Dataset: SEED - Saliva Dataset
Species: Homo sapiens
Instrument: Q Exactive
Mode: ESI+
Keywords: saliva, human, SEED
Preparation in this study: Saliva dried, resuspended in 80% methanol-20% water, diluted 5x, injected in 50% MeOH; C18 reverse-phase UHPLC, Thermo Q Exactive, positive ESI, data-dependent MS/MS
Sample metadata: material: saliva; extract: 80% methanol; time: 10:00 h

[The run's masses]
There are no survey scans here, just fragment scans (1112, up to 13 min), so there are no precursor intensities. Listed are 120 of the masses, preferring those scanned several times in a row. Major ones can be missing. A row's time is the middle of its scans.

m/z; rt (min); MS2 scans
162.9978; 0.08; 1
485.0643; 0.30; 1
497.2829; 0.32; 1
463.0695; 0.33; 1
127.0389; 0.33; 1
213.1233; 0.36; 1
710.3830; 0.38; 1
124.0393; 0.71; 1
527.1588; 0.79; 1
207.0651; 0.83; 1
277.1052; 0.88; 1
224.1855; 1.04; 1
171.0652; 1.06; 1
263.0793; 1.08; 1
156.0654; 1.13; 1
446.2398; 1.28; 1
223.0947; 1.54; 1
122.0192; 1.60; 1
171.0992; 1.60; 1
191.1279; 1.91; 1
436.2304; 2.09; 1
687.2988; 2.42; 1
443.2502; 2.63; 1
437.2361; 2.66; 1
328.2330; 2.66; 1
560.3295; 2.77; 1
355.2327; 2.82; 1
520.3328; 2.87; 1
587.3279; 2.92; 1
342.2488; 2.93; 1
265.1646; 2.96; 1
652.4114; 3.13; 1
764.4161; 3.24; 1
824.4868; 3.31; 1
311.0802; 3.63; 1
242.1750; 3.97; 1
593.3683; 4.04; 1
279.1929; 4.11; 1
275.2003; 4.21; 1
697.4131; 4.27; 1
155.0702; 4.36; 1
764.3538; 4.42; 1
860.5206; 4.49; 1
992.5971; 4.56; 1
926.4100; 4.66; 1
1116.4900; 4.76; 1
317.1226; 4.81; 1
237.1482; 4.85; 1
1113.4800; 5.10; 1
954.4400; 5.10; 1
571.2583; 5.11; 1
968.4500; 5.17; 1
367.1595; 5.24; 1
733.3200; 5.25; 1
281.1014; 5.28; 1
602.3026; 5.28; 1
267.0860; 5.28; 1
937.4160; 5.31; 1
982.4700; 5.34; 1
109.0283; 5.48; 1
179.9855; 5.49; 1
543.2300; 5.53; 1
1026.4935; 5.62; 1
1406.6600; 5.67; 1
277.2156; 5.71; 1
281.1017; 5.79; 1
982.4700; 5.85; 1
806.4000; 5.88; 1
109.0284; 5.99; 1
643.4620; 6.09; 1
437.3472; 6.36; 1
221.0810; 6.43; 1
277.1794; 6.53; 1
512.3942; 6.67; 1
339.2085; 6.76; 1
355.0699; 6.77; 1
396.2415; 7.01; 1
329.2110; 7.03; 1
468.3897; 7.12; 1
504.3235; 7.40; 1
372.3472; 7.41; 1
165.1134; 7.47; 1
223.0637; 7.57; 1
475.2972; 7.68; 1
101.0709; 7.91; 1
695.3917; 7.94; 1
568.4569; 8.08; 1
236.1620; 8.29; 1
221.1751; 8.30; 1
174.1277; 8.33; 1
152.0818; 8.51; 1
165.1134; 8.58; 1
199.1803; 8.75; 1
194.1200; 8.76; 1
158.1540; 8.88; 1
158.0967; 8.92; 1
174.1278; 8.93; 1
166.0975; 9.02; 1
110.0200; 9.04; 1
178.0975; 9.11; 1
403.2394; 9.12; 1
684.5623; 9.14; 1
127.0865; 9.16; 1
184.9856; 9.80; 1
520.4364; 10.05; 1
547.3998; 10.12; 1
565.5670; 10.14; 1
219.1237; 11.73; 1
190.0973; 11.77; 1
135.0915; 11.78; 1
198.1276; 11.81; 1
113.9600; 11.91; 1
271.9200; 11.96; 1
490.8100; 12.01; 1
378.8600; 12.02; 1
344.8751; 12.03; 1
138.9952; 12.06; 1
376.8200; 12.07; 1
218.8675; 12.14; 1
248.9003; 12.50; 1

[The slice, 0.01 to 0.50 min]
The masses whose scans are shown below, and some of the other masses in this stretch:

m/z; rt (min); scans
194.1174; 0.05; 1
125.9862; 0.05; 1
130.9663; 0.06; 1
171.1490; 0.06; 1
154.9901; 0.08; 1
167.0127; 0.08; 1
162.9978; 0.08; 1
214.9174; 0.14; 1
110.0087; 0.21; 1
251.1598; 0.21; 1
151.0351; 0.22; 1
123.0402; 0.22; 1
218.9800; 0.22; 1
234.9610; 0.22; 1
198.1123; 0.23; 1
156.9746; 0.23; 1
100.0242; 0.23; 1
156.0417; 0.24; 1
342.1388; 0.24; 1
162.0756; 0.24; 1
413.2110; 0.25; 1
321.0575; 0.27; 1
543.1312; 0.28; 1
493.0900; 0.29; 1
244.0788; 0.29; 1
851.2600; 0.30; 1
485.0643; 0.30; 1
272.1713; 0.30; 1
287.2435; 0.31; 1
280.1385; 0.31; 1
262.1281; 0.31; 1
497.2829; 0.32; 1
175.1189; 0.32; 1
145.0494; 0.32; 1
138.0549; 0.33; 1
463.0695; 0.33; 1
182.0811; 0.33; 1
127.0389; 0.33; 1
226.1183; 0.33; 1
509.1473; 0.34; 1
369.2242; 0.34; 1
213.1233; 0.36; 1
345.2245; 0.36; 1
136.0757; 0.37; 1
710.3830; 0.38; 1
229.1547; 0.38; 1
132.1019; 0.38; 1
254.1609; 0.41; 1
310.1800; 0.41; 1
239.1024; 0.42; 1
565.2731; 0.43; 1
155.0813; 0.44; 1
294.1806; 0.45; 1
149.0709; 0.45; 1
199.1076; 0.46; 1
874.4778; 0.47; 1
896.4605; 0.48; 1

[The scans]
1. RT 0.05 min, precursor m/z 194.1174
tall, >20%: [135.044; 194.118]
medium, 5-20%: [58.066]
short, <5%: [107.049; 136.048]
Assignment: Tentatively (4-carboxyphenyl)methyl-trimethylazanium, C[N+](C)(C)Cc1ccc(C(=O)O)cc1 (C11H16NO2, [M]+).
Candidates for C11H16NO2 [M]+, with the chance of each:
  (4-carboxyphenyl)methyl-trimethylazanium, C[N+](C)(C)Cc1ccc(C(=O)O)cc1, p=58%
  (3-carboxyphenyl)methyl-trimethylazanium, C[N+](C)(C)Cc1cccc(C(=O)O)c1, p=6%
  something else, p=36%
Fragment ions:
  194.118 C11H16NO2+ precursor
  135.044 C8H7O2+ (loss of C3H9N)
  107.049 C7H7O+ (loss of C4H9NO)
  58.066 C3H8N+ (loss of C8H8O2)

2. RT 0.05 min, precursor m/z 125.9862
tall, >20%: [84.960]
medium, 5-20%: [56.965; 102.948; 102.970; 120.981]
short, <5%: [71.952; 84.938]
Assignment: Reads as inorganic or metal-containing ion.

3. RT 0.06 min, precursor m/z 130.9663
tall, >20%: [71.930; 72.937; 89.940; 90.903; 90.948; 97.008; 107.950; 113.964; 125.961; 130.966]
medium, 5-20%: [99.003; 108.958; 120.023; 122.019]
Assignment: Probably not a sample metabolite as such: iron adduct ion, FeC2H5NO2+.

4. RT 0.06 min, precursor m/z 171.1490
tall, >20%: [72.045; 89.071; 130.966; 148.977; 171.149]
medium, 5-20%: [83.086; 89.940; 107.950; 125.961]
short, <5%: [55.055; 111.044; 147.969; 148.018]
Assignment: Best ion formula, uncertain: C9H19N2O+.

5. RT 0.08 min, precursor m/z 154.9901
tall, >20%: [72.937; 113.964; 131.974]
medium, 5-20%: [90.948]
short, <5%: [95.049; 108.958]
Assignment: Reads as inorganic or metal-containing ion.

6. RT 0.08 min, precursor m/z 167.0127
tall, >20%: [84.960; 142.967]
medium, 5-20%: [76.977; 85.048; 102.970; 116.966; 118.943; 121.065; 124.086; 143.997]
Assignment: Reads as inorganic or metal-containing ion.

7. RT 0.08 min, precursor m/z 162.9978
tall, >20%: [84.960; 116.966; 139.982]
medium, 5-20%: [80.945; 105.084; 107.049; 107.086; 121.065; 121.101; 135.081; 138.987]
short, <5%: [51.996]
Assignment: Reads as inorganic or metal-containing ion.

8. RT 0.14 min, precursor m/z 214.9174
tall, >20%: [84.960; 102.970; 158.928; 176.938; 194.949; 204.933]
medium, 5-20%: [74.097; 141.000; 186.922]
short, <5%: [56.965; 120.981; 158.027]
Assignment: Reads as inorganic or metal-containing ion.

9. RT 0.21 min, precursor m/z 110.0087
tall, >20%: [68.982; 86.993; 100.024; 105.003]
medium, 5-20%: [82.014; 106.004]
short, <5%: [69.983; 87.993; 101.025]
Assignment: Probably not a sample metabolite as such: magnesium adduct ion, MgC3H4NO2+.

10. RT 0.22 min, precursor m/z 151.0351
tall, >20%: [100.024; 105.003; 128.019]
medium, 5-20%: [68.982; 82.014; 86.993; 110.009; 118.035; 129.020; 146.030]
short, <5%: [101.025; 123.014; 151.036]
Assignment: Probably not a sample metabolite as such: magnesium adduct ion, MgC5H7N2O2+.

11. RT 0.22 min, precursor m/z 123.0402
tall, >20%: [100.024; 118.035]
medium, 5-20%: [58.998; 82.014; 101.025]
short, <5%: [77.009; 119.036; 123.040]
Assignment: Probably not a sample metabolite as such: magnesium adduct ion, MgC4H7N2O+.

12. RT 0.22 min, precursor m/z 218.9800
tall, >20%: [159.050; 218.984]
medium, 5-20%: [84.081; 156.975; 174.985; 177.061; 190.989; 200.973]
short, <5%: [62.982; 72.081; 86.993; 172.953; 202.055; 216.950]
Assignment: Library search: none. No confident formula.

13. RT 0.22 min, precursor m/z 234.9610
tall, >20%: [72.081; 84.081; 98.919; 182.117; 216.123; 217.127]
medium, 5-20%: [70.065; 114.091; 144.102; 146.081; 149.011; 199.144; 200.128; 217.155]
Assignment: Reads as inorganic or metal-containing ion. This scan alone may not settle the call.

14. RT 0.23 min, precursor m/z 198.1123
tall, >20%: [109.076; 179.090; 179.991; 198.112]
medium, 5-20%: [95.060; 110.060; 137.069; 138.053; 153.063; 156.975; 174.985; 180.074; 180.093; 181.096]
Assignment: Best ion formula, uncertain: C10H16NO3+. This scan alone may not settle the call. Much of the strong signal is not assigned to this ion.

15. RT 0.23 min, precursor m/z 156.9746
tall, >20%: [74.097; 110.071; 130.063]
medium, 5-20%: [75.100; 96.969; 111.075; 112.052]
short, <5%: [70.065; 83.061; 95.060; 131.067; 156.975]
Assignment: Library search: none. No confident formula.

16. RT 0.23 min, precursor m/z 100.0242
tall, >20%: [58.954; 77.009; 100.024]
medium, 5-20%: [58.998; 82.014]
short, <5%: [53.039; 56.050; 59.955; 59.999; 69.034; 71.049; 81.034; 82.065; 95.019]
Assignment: Probably not a sample metabolite as such: magnesium adduct ion, MgC2H6NO2+.

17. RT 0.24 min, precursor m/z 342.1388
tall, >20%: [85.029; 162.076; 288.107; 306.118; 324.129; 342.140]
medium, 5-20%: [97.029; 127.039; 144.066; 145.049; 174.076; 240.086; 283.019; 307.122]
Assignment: C12H24NO10+; most likely C12H23NO10 as [M+H]+. No structure assigned.
Fragment ions:
  342.140 C12H24NO10+ precursor
  324.129 C12H22NO9+ (loss of H2O)
  306.118 C12H20NO8+ (loss of 2 H2O)
  288.107 C12H18NO7+ (loss of 3 H2O)
  240.086 C11H14NO5+
  174.076 C7H12NO4+ (loss of C5H12O6)
  162.076 C6H12NO4+ (loss of C6H12O6)
  145.049 C6H9O4+ (loss of C6H15NO6)
  144.066 C6H10NO3+ (loss of C6H14O7)
  127.039 C6H7O3+
  97.029 C5H5O2+
  85.029 C4H5O2+

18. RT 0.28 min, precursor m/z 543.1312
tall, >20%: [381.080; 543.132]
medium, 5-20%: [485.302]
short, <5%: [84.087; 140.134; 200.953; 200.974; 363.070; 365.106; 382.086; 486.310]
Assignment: C21H28NaO15+; most likely C21H28O15 as [M+Na]+. No structure assigned.
Fragment ions:
  543.132 C21H28NaO15+ precursor
  381.080 C15H18NaO10+ (loss of C6H10O5)
  365.106 C12H22NaO11+ (loss of C9H6O4)
  363.070 C15H16NaO9+ (loss of C6H12O6)

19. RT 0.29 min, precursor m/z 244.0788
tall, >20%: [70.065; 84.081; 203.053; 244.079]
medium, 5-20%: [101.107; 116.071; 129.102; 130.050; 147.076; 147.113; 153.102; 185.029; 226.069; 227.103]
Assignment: C8H15NNaO6+; most likely C8H15NO6 as [M+Na]+. No structure assigned. Likely class: Organooxygen compounds.
Candidates for C8H15NO6 [M+Na]+, with the chance of each:
  N-Acetyl-D-Mannosamine, CC(=O)NC(C=O)C(O)C(O)C(O)CO, p=15%
  N-acetylglucosamine, CC(=O)NC1C(O)OC(CO)C(O)C1O, p=6%
  something else, p=79%
Fragment ions:
  244.079 C8H15NNaO6+ precursor
  226.069 C8H13NNaO5+ (loss of H2O)
  203.053 C6H12NaO6+ (loss of C2H3N)
  130.050 C5H8NO3+ (loss of C3H7NaO3)
  116.071 C5H10NO2+ (loss of C3H5NaO4)
  84.081 C5H10N+ (loss of C3H5NaO6)
  70.065 C4H8N+ (loss of C4H7NaO6)

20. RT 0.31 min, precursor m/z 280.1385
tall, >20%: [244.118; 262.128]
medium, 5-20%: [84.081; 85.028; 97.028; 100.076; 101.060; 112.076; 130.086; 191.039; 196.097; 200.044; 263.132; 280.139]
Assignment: C11H22NO7+; most likely C11H21NO7 as [M+H]+. No structure assigned.
Fragment ions:
  280.139 C11H22NO7+ precursor
  262.128 C11H20NO6+ (loss of H2O)
  244.118 C11H18NO5+ (loss of 2 H2O)
  196.097 C10H14NO3+
  130.086 C6H12NO2+ (loss of C5H10O5)
  112.076 C6H10NO+ (loss of C5H12O6)
  101.060 C5H9O2+ (loss of C6H13NO5)
  100.076 C5H10NO+ (loss of C6H12O6)
  97.028 C5H5O2+
  85.028 C4H5O2+ (loss of C7H17NO5)
  84.081 C5H10N+ (loss of C6H12O7)

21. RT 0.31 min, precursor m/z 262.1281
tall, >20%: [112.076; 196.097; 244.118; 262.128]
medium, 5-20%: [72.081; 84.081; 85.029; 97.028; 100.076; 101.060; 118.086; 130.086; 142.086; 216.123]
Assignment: Appears at about the same time as scan 20, and the two masses fit one molecule, C11H21NO7, as [M+H]+ there and [M+H-H2O]+ here. The ion is then C11H20NO6+.
Fragment ions:
  262.128 C11H20NO6+ precursor
  244.118 C11H18NO5+ (loss of H2O)
  216.123 C10H18NO4+ (loss of CH2O2)
  196.097 C10H14NO3+
  142.086 C7H12NO2+ (loss of C4H8O4)
  130.086 C6H12NO2+ (loss of C5H8O4)
  118.086 C5H12NO2+ (loss of C6H8O4)
  112.076 C6H10NO+ (loss of C5H10O5)
  101.060 C5H9O2+ (loss of C6H11NO4)
  100.076 C5H10NO+ (loss of C6H10O5)
  97.028 C5H5O2+ (loss of C6H15NO4)
  85.029 C4H5O2+ (loss of C7H15NO4)
  84.081 C5H10N+ (loss of C6H10O6)
  72.081 C4H10N+ (loss of C7H10O6)

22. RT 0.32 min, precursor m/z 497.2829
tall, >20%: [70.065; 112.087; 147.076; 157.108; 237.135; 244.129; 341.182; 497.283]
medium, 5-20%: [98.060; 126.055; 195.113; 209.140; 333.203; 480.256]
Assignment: C21H37N8O6+; most likely C21H36N8O6 as [M+H]+. No structure assigned. Likely class: Polypeptides.
Fragment ions:
  497.283 C21H37N8O6+ precursor
  480.256 C21H34N7O6+ (loss of NH3)
  341.182 C15H25N4O5+ (loss of C6H12N4O)
  244.129 C10H18N3O4+
  237.135 C11H17N4O2+
  209.140 C10H17N4O+
  195.113 C10H15N2O2+
  157.108 C6H13N4O+
  147.076 C5H11N2O3+
  126.055 C6H8NO2+
  112.087 C5H10N3+
  98.060 C5H8NO+
  70.065 C4H8N+

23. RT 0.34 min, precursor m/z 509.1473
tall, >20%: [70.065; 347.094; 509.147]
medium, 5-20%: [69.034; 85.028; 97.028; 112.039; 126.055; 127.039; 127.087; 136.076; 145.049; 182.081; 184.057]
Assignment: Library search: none. No confident formula. Precursor loses C6H10O5 to 347.094. Small ions: 136.076 C8H10NO+, 127.087 C6H11N2O+, 127.039 C6H7O3+, 126.055 C6H8NO2+, 112.039 C5H6NO2+, 97.028 C5H5O2+, 85.028 C4H5O2+, 70.065 C4H8N+, 69.034 C4H5O+.

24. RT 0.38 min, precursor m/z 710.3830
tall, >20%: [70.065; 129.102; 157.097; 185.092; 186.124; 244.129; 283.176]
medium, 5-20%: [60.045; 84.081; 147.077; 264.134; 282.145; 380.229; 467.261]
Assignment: C31H52N9O10+; most likely C31H51N9O10 as [M+H]+. No structure assigned. Likely class: Polypeptides.
Candidates for C31H51N9O10 [M+H]+, with the chance of each:
  NCCCCC(NC(=O)CNC(=O)C1CCCN1C(=O)C1CCCN1C(=O)C(N)CO)C(=O)N1CCCC1C(=O)NC(CCC(N)=O)C(=O)O (in silico), p=13%
  something else, p=87%
Fragment ions:
  264.134 C13H18N3O3+
  244.129 C10H18N3O4+
  186.124 C8H16N3O2+
  185.092 C8H13N2O3+
  157.097 C7H13N2O2+
  147.077 C5H11N2O3+
  129.102 C6H13N2O+
  84.081 C5H10N+
  70.065 C4H8N+
  60.045 C2H6NO+

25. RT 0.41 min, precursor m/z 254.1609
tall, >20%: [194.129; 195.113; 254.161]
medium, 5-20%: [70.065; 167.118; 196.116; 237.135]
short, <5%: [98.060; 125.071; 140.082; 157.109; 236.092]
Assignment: Ion formula C11H20N5O2+; adduct and structure open. Likely class: Carboxylic acids and derivatives.
Fragment ions:
  254.161 C11H20N5O2+ precursor
  237.135 C11H17N4O2+ (loss of NH3)
  195.113 C10H15N2O2+ (loss of CH5N3)
  194.129 C10H16N3O+ (loss of CH4N2O)
  167.118 C9H15N2O+ (loss of C2H5N3O)
  125.071 C6H9N2O+ (loss of C5H11N3O)
  70.065 C4H8N+ (loss of C7H12N4O2)

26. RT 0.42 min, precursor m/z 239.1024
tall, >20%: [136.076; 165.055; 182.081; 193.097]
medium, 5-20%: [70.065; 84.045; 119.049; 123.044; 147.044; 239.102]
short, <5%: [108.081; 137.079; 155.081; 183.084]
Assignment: Putatively Gly-Tyr (C11H14N2O4, [M+H]+): NCC(=O)NC(Cc1ccc(O)cc1)C(=O)O Regioisomers cannot be ruled out by MS2. (Carboxylic acids and derivatives).
Fragment ions:
  239.102 C11H15N2O4+ precursor
  193.097 C10H13N2O2+ (loss of CH2O2)
  182.081 C9H12NO3+ from *NC(Cc1ccc(O)cc1)C(=O)O
  165.055 C9H9O3+ from *C(Cc1ccc(O)cc1)C(=O)O
  147.044 C9H7O2+ (loss of C2H8N2O2)
  136.076 C8H10NO+ tyrosine immonium
  123.044 C7H7O2+ (loss of C4H8N2O2)
  119.049 C8H7O+ (loss of C3H8N2O3)
  70.065 C4H8N+ (loss of C7H7NO4)

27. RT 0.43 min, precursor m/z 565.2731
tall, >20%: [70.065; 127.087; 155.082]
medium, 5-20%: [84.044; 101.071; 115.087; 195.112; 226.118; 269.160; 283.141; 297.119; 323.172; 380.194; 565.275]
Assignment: C24H37N8O8+; most likely C24H36N8O8 as [M+H]+. No structure assigned. Likely class: Carboxylic acids and derivatives.
Fragment ions:
  565.275 C24H37N8O8+ precursor
  380.194 C17H26N5O5+ (loss of C7H11N3O3)
  297.119 C12H17N4O5+
  226.118 C10H16N3O3+
  195.112 C10H15N2O2+
  155.082 C7H11N2O2+
  127.087 C6H11N2O+
  115.087 C5H11N2O+
  101.071 C4H9N2O+
  84.044 C4H6NO+
  70.065 C4H8N+

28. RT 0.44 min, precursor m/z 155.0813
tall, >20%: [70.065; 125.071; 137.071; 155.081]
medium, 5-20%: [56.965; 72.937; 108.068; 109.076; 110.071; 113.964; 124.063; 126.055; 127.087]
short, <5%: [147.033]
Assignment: Ion formula C7H11N2O2+; adduct and structure open.
Fragment ions:
  155.081 C7H11N2O2+ precursor
  137.071 C7H9N2O+ (loss of H2O)
  127.087 C6H11N2O+ (loss of CO)
  126.055 C6H8NO2+ (loss of CH3N)
  125.071 C6H9N2O+ (loss of CH2O)
  124.063 C6H8N2O+•
  109.076 C6H9N2+ (loss of CH2O2)
  70.065 C4H8N+ (loss of C3H3NO2)

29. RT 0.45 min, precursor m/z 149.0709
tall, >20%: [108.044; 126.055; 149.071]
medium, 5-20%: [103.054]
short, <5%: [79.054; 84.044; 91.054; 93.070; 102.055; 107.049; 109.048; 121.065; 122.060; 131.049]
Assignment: Ion formula C8H9N2O+; adduct and structure open.
Fragment ions:
  149.071 C8H9N2O+ precursor
  122.060 C7H8NO+ (loss of HCN)
  108.044 C6H6NO+ (loss of C2H3N)
  107.049 C7H7O+ (loss of CH2N2)
  93.070 C7H9+ (loss of CN2O)
  84.044 C4H6NO+ (loss of C4H3N)
  79.054 C6H7+ (loss of C2H2N2O)

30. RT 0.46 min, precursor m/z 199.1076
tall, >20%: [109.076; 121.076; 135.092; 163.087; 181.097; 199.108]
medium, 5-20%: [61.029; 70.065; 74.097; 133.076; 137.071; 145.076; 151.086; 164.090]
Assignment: C9H15N2O3+; most likely C9H14N2O3 as [M+H]+. No structure assigned. Likely class: Diazines.
Candidates for C9H14N2O3 [M+H]+, with the chance of each:
  2-Methyl-3-(2',3',4'-trihydroxybutyl)pyrazine, Cc1nccnc1CC(O)C(O)CO, p=26%
  4-(6-methylpyrazin-2-yl)butane-1,2,3-triol, Cc1cncc(CC(O)C(O)CO)n1, p=22%
  something else, p=52%
Fragment ions:
  199.108 C9H15N2O3+ precursor
  181.097 C9H13N2O2+ (loss of H2O)
  163.087 C9H11N2O+ (loss of 2 H2O)
  151.086 C8H11N2O+ (loss of CH4O2)
  145.076 C9H9N2+ (loss of 3 H2O)
  137.071 C7H9N2O+ (loss of C2H6O2)
  135.092 C8H11N2+ (loss of CH2O2 + H2O)
  133.076 C8H9N2+
  121.076 C7H9N2+ (loss of C2H6O3)
  109.076 C6H9N2+ (loss of C3H6O3)
  74.097 C4H12N+ (loss of C5H3NO3)
  70.065 C4H8N+ (loss of C5H7NO3)
  61.029 C2H5O2+ (loss of C7H10N2O)

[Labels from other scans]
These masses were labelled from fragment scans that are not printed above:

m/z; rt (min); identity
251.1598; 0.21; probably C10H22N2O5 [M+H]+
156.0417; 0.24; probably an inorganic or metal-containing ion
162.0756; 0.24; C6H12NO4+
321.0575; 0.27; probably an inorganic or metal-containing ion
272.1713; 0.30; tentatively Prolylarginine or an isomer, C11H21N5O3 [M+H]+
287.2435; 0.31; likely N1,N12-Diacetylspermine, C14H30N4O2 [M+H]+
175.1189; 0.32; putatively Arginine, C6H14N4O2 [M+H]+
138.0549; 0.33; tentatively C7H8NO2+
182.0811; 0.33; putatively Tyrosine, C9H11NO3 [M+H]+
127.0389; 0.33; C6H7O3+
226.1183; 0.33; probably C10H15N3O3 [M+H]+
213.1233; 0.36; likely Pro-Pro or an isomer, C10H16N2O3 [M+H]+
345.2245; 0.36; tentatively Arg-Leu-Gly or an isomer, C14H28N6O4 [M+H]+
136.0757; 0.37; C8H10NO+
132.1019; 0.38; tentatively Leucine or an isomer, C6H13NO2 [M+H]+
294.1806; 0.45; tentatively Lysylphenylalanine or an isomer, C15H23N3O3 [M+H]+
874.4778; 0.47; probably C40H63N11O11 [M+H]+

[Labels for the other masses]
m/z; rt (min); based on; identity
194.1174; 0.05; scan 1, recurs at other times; tentatively (4-carboxyphenyl)methyl-trimethylazanium, C11H16NO2 [M]+, usually a lab contaminant (perhaps background, or a peak's tail)
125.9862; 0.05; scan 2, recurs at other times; probably an inorganic or metal-containing ion (perhaps background, or a peak's tail)
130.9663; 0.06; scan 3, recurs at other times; probably an iron adduct ion (perhaps background, or a peak's tail)
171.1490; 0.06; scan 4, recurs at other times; tentatively C9H19N2O+ (perhaps background, or a peak's tail)
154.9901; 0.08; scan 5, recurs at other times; probably an inorganic or metal-containing ion (perhaps background, or a peak's tail)
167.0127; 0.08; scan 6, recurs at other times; probably an inorganic or metal-containing ion (perhaps background, or a peak's tail)
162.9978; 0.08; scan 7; probably an inorganic or metal-containing ion
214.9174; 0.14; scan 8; probably an inorganic or metal-containing ion
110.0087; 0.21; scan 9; probably a magnesium adduct ion
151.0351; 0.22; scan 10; probably a magnesium adduct ion
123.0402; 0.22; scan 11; probably a magnesium adduct ion
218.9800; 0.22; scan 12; unknown
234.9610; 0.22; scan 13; probably an inorganic or metal-containing ion
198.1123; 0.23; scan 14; tentatively C10H16NO3+ (the spectrum may be mixed)
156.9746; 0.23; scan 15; unknown
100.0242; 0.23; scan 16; probably a magnesium adduct ion
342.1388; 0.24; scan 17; probably C12H23NO10 [M+H]+
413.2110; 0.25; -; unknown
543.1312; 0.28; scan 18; probably C21H28O15 [M+Na]+
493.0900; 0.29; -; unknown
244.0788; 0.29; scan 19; probably C8H15NO6 [M+Na]+
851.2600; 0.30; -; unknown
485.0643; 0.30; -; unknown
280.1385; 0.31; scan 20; probably C11H21NO7 [M+H]+
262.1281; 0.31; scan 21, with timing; probably [M+H-H2O]+ of the molecule that gives 280.1385 (C11H21NO7)
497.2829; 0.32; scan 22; probably C21H36N8O6 [M+H]+
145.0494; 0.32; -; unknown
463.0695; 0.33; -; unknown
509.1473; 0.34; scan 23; unknown
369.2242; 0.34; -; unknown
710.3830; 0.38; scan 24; probably C31H51N9O10 [M+H]+
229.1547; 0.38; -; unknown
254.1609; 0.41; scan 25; C11H20N5O2+
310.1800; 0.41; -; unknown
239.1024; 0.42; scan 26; putatively Gly-Tyr, C11H14N2O4 [M+H]+
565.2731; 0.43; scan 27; probably C24H36N8O8 [M+H]+
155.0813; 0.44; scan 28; C7H11N2O2+
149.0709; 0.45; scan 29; C8H9N2O+
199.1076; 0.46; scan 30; probably C9H14N2O3 [M+H]+
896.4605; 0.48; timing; probably [M+Na]+ of the molecule that gives 874.4778 (C40H63N11O11)

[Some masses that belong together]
- At 0.31 min, 2 masses probably come from one molecule, C11H21NO7: 280.1385 [M+H]+ and 262.1281 [M+H-H2O]+.
- At 0.47 min, 2 masses probably come from one molecule, C40H63N11O11: 874.4778 [M+H]+ and 896.4605 [M+Na]+.